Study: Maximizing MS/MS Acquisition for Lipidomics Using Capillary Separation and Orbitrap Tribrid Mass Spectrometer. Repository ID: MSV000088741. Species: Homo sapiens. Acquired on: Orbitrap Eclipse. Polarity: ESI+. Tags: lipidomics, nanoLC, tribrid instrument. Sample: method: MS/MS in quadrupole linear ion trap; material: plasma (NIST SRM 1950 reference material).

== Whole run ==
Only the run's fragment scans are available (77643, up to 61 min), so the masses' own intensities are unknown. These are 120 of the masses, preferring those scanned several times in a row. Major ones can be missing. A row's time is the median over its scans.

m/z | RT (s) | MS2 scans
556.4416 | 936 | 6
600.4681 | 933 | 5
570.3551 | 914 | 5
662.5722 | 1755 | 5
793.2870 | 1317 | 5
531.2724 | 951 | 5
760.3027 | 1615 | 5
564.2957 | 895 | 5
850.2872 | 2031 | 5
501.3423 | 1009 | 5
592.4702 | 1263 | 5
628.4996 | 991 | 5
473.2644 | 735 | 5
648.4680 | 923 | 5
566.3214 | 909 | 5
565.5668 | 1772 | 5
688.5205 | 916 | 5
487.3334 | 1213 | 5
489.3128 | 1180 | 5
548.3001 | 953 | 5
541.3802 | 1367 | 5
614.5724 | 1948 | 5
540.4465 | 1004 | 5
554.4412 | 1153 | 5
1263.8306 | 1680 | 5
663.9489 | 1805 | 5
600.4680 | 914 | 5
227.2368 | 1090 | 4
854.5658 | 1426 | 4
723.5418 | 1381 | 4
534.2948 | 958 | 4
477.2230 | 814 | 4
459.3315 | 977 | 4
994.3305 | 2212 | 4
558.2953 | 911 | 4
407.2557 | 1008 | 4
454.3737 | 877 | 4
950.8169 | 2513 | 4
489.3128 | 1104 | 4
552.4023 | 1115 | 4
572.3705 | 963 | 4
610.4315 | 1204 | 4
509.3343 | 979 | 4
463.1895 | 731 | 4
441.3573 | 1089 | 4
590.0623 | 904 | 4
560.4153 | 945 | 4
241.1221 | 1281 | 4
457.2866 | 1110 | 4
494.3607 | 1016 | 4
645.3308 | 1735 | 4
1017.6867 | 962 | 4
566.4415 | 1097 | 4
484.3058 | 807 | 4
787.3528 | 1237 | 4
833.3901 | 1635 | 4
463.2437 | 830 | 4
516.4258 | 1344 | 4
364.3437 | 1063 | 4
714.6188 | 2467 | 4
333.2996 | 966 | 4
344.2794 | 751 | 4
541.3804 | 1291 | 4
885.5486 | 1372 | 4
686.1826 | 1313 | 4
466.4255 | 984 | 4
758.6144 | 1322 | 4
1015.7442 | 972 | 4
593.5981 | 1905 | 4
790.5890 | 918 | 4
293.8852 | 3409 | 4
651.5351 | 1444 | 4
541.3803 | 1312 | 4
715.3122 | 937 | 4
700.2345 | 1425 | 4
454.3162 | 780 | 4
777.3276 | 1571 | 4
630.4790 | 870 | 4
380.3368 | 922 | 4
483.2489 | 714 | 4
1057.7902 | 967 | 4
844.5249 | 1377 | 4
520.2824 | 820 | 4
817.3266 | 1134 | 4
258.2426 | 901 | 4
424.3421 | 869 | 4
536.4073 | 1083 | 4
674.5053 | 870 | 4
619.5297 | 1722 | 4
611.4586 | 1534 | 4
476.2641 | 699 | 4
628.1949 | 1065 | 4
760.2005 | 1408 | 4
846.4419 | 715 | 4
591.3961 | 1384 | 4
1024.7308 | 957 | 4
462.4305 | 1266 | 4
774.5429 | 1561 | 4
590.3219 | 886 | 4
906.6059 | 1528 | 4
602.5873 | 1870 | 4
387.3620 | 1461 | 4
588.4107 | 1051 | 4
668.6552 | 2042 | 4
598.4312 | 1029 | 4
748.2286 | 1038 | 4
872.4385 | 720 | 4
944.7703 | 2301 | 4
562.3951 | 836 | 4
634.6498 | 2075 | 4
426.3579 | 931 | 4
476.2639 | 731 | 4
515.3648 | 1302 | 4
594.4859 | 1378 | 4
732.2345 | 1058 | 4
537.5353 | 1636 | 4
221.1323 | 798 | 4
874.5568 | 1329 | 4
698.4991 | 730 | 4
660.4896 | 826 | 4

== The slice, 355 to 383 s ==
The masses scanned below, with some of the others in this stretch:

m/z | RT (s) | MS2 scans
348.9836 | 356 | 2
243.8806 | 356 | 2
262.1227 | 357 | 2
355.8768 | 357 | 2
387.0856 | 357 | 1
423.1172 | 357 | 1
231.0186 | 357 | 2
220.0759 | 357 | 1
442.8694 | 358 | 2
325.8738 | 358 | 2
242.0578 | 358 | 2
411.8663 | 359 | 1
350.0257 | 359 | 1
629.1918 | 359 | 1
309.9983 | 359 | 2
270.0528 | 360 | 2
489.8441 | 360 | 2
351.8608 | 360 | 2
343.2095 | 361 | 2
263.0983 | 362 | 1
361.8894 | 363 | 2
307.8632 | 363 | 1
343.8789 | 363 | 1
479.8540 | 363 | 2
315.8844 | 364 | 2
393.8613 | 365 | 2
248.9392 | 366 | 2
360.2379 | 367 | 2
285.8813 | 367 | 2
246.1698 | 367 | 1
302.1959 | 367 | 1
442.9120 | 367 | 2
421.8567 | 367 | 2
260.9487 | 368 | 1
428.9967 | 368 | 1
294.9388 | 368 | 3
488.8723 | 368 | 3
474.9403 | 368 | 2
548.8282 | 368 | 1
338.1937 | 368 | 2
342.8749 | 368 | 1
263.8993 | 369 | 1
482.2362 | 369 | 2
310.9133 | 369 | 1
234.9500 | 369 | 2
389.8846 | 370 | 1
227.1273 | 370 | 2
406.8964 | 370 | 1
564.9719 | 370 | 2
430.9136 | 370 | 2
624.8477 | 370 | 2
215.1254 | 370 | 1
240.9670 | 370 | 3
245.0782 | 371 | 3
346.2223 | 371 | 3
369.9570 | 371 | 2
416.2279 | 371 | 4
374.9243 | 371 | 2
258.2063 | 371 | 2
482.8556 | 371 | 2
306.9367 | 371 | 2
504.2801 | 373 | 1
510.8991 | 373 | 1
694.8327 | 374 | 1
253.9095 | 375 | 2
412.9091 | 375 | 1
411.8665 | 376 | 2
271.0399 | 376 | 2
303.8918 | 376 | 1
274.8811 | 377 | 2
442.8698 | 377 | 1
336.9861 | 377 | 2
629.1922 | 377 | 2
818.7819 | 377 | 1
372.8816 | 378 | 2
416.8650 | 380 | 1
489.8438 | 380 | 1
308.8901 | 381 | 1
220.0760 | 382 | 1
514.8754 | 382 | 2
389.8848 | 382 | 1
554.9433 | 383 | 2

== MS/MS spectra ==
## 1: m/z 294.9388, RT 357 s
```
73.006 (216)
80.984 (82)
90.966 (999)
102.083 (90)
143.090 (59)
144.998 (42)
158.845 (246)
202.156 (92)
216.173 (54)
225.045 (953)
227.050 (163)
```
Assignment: Reads as salt cluster ion. A better scan would help confirm this.

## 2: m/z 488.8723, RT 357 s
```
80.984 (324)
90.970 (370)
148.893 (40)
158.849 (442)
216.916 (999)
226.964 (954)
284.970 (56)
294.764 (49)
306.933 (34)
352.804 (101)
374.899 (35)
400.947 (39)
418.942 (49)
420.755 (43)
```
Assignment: Reads as inorganic or metal-containing ion.

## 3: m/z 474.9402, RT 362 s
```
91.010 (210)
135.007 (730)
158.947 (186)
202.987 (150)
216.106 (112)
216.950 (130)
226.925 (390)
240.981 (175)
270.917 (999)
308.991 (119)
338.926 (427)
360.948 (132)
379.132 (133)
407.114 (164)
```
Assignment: Reads as inorganic or metal-containing ion.

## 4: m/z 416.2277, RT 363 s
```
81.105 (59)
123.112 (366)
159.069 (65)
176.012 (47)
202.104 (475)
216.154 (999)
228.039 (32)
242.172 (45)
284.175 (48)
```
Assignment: Tentative composition C20H34NO8+. A better scan would help confirm this. Some main peaks are unassigned, so the spectrum may be mixed.

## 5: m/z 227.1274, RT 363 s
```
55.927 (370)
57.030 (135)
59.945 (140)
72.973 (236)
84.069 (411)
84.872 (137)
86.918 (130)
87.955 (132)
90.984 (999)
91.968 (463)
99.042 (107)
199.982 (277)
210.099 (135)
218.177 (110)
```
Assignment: Losses from the precursor: NH3 to 210.099. No confident formula. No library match.

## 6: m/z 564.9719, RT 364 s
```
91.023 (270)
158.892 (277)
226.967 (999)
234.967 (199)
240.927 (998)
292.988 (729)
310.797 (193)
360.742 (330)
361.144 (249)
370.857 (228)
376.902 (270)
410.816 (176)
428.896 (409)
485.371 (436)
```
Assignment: Reads as inorganic or metal-containing ion.

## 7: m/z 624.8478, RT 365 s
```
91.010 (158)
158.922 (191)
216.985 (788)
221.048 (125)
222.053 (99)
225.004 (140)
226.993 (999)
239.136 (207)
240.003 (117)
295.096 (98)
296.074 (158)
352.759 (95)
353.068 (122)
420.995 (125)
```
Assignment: Reads as inorganic or metal-containing ion. A better scan would help confirm this.

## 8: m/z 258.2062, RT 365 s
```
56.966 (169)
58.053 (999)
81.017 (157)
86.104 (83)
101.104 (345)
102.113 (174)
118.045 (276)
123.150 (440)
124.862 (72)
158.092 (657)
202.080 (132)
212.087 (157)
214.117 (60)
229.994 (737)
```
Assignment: No confident formula. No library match.

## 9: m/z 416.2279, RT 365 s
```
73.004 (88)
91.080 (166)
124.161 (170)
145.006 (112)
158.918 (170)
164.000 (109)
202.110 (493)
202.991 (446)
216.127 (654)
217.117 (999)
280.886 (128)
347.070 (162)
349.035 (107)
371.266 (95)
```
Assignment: Tentative composition C20H34NO8+. A better scan would help confirm this. Some main peaks are unassigned, so the spectrum may be mixed.

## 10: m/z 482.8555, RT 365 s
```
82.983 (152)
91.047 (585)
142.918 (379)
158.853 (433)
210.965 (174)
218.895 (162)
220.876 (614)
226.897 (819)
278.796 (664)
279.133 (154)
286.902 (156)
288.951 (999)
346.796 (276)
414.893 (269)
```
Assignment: Reads as inorganic or metal-containing ion.

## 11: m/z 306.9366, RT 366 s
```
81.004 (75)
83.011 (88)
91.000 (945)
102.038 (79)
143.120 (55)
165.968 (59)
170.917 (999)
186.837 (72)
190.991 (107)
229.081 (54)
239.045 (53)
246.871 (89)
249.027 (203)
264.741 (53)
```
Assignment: Reads as inorganic or metal-containing ion. A better scan would help confirm this.

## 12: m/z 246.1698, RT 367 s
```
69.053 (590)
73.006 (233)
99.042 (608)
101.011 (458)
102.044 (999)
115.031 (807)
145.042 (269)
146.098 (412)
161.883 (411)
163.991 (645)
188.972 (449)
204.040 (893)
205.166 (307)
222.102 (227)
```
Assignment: Tentative composition C12H24NO4+. Some main peaks are unassigned, so the spectrum may be mixed.

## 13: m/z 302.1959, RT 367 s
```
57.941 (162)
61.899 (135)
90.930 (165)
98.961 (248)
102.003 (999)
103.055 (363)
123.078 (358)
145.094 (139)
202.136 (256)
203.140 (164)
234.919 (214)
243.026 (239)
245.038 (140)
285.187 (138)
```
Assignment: Tentative composition C15H28NO5+. A better scan would help confirm this. Some main peaks are unassigned, so the spectrum may be mixed.

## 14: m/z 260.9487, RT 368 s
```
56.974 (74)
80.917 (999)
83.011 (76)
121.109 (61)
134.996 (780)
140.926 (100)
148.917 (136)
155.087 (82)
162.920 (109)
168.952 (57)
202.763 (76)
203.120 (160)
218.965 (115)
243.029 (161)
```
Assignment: Tentative composition C11H4Cl2NaO2+. Some main peaks are unassigned, so the spectrum may be mixed.

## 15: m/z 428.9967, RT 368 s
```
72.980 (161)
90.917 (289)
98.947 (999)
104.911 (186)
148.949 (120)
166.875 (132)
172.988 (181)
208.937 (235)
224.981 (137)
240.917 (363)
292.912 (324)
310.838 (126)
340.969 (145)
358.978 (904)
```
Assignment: Reads as inorganic or metal-containing ion.

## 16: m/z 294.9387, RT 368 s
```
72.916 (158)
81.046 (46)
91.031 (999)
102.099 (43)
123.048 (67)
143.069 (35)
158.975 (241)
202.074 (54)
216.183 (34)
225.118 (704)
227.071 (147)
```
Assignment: Reads as salt cluster ion. A better scan would help confirm this.

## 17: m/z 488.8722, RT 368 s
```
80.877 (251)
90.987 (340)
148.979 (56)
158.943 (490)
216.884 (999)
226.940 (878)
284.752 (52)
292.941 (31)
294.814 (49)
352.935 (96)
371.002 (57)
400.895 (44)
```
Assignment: Reads as inorganic or metal-containing ion.

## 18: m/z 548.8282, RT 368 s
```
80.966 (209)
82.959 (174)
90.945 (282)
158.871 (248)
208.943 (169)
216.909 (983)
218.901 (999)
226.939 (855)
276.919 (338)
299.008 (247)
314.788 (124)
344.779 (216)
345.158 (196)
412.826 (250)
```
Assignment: Reads as inorganic or metal-containing ion.

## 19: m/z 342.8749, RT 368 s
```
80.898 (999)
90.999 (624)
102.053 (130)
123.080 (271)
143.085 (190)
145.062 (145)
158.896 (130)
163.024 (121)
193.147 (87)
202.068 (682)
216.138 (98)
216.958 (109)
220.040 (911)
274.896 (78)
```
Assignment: No confident formula. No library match.

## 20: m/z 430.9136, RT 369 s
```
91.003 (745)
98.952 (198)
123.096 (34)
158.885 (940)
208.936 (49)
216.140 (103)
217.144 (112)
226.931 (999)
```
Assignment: Reads as salt cluster ion. A better scan would help confirm this.

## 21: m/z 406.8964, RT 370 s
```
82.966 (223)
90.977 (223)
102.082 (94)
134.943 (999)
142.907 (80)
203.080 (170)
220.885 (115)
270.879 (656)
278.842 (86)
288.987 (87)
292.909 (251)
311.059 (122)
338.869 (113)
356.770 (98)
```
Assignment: Reads as inorganic or metal-containing ion.

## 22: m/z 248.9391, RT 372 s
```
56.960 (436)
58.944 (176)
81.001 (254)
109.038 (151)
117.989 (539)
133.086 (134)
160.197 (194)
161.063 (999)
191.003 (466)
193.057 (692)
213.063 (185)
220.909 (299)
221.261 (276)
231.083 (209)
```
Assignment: No confident formula. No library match.

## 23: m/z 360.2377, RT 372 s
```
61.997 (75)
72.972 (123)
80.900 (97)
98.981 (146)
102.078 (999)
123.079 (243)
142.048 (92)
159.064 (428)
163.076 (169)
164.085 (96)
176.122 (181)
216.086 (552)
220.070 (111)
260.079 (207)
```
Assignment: Tentative composition C18H34NO6+. A better scan would help confirm this.

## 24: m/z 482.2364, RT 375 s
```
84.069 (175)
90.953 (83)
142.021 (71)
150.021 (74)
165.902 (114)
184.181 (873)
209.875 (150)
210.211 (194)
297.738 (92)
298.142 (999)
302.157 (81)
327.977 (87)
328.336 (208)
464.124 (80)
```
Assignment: Tentative composition C22H37NNaO9+. Another ion of the same compound would help confirm this.

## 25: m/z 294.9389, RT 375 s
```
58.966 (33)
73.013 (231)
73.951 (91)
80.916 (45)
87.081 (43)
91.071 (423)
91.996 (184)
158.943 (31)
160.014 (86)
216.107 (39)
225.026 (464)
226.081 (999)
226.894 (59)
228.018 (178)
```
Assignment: Reads as salt cluster ion. A better scan would help confirm this.

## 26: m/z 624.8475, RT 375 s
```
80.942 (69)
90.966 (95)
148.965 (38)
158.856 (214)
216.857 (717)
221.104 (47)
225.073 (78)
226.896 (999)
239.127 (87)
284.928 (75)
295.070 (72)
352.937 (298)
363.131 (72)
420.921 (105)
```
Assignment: Reads as inorganic or metal-containing ion.

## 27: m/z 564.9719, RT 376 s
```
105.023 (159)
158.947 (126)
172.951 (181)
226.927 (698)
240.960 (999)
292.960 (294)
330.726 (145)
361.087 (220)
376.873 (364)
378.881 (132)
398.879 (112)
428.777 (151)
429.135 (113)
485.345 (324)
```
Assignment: Reads as inorganic or metal-containing ion.

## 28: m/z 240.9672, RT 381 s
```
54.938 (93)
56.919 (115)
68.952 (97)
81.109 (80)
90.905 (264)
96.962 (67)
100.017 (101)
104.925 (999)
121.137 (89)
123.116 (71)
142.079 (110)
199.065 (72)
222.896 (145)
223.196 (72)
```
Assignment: Probably not a sample metabolite as such: salt cluster ion, C4H3O4F3Na3+. A better scan would help confirm this.

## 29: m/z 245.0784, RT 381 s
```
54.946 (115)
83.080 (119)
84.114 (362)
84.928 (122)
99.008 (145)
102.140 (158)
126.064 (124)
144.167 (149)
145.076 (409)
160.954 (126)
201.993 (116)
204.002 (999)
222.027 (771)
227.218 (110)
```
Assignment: Tentative composition C12H14NaO4+. Some main peaks are unassigned, so the spectrum may be mixed.

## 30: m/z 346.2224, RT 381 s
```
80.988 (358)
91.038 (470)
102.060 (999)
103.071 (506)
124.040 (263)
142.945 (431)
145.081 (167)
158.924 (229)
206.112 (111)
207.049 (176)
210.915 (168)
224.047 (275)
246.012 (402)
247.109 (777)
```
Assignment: Tentative composition C17H32NO6+. Some main peaks are unassigned, so the spectrum may be mixed.

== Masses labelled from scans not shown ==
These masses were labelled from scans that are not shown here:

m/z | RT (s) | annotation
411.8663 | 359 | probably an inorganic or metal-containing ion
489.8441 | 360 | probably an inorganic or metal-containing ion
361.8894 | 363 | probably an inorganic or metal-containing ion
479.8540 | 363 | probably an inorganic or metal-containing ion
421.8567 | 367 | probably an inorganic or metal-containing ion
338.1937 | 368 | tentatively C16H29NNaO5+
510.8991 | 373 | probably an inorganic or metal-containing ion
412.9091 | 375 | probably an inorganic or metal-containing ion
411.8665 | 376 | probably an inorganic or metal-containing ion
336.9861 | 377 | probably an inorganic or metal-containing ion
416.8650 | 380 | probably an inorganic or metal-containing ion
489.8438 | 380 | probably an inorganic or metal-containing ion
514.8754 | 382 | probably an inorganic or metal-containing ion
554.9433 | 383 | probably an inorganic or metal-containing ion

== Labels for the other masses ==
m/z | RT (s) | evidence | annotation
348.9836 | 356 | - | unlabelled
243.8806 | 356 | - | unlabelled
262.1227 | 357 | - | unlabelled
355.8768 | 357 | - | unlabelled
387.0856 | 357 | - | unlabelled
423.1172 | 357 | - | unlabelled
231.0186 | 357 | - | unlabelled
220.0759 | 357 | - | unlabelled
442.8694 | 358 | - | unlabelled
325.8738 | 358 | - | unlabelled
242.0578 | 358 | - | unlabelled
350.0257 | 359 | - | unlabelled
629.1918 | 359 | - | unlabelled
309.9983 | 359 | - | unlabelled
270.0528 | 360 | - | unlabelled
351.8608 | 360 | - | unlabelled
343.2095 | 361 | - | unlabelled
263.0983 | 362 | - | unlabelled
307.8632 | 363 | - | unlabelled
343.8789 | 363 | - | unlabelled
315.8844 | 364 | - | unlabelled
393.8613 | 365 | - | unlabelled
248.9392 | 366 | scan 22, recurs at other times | unlabelled (perhaps background, or a peak's tail)
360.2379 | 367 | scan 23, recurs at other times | tentatively C18H34NO6+ (perhaps background, or a peak's tail)
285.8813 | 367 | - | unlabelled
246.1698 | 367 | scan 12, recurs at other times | tentatively C12H24NO4+ (the spectrum may be mixed) (perhaps background, or a peak's tail)
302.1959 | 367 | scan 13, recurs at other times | tentatively C15H28NO5+ (the spectrum may be mixed) (perhaps background, or a peak's tail)
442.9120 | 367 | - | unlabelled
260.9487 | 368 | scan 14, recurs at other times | tentatively C11H4Cl2NaO2+ (the spectrum may be mixed) (perhaps background, or a peak's tail)
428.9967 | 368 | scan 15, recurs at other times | probably an inorganic or metal-containing ion (perhaps background, or a peak's tail)
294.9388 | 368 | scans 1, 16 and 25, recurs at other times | probably a salt cluster ion (perhaps background, or a peak's tail)
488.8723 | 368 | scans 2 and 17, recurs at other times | probably an inorganic or metal-containing ion (perhaps background, or a peak's tail)
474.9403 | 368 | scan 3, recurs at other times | probably an inorganic or metal-containing ion (perhaps background, or a peak's tail)
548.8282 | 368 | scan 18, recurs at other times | probably an inorganic or metal-containing ion (perhaps background, or a peak's tail)
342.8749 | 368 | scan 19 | unlabelled
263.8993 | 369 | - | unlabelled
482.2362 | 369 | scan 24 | tentatively C22H37NNaO9+
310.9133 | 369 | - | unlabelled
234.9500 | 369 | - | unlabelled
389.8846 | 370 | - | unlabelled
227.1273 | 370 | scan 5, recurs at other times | unlabelled (perhaps background, or a peak's tail)
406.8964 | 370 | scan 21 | probably an inorganic or metal-containing ion
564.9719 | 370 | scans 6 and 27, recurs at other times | probably an inorganic or metal-containing ion (perhaps background, or a peak's tail)
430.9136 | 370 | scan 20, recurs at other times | probably a salt cluster ion (perhaps background, or a peak's tail)
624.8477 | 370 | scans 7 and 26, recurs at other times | probably an inorganic or metal-containing ion (perhaps background, or a peak's tail)
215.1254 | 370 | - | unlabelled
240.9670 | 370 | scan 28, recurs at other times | probably a salt cluster ion (perhaps background, or a peak's tail)
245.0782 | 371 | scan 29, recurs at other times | tentatively C12H14NaO4+ (the spectrum may be mixed) (perhaps background, or a peak's tail)
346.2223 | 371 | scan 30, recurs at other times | tentatively C17H32NO6+ (the spectrum may be mixed) (perhaps background, or a peak's tail)
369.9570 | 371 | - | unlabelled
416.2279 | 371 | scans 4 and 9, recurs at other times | tentatively C20H34NO8+ (the spectrum may be mixed) (perhaps background, or a peak's tail)
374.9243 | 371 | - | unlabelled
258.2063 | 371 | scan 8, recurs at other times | unlabelled (perhaps background, or a peak's tail)
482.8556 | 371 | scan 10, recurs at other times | probably an inorganic or metal-containing ion (perhaps background, or a peak's tail)
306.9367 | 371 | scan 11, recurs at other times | probably an inorganic or metal-containing ion (perhaps background, or a peak's tail)
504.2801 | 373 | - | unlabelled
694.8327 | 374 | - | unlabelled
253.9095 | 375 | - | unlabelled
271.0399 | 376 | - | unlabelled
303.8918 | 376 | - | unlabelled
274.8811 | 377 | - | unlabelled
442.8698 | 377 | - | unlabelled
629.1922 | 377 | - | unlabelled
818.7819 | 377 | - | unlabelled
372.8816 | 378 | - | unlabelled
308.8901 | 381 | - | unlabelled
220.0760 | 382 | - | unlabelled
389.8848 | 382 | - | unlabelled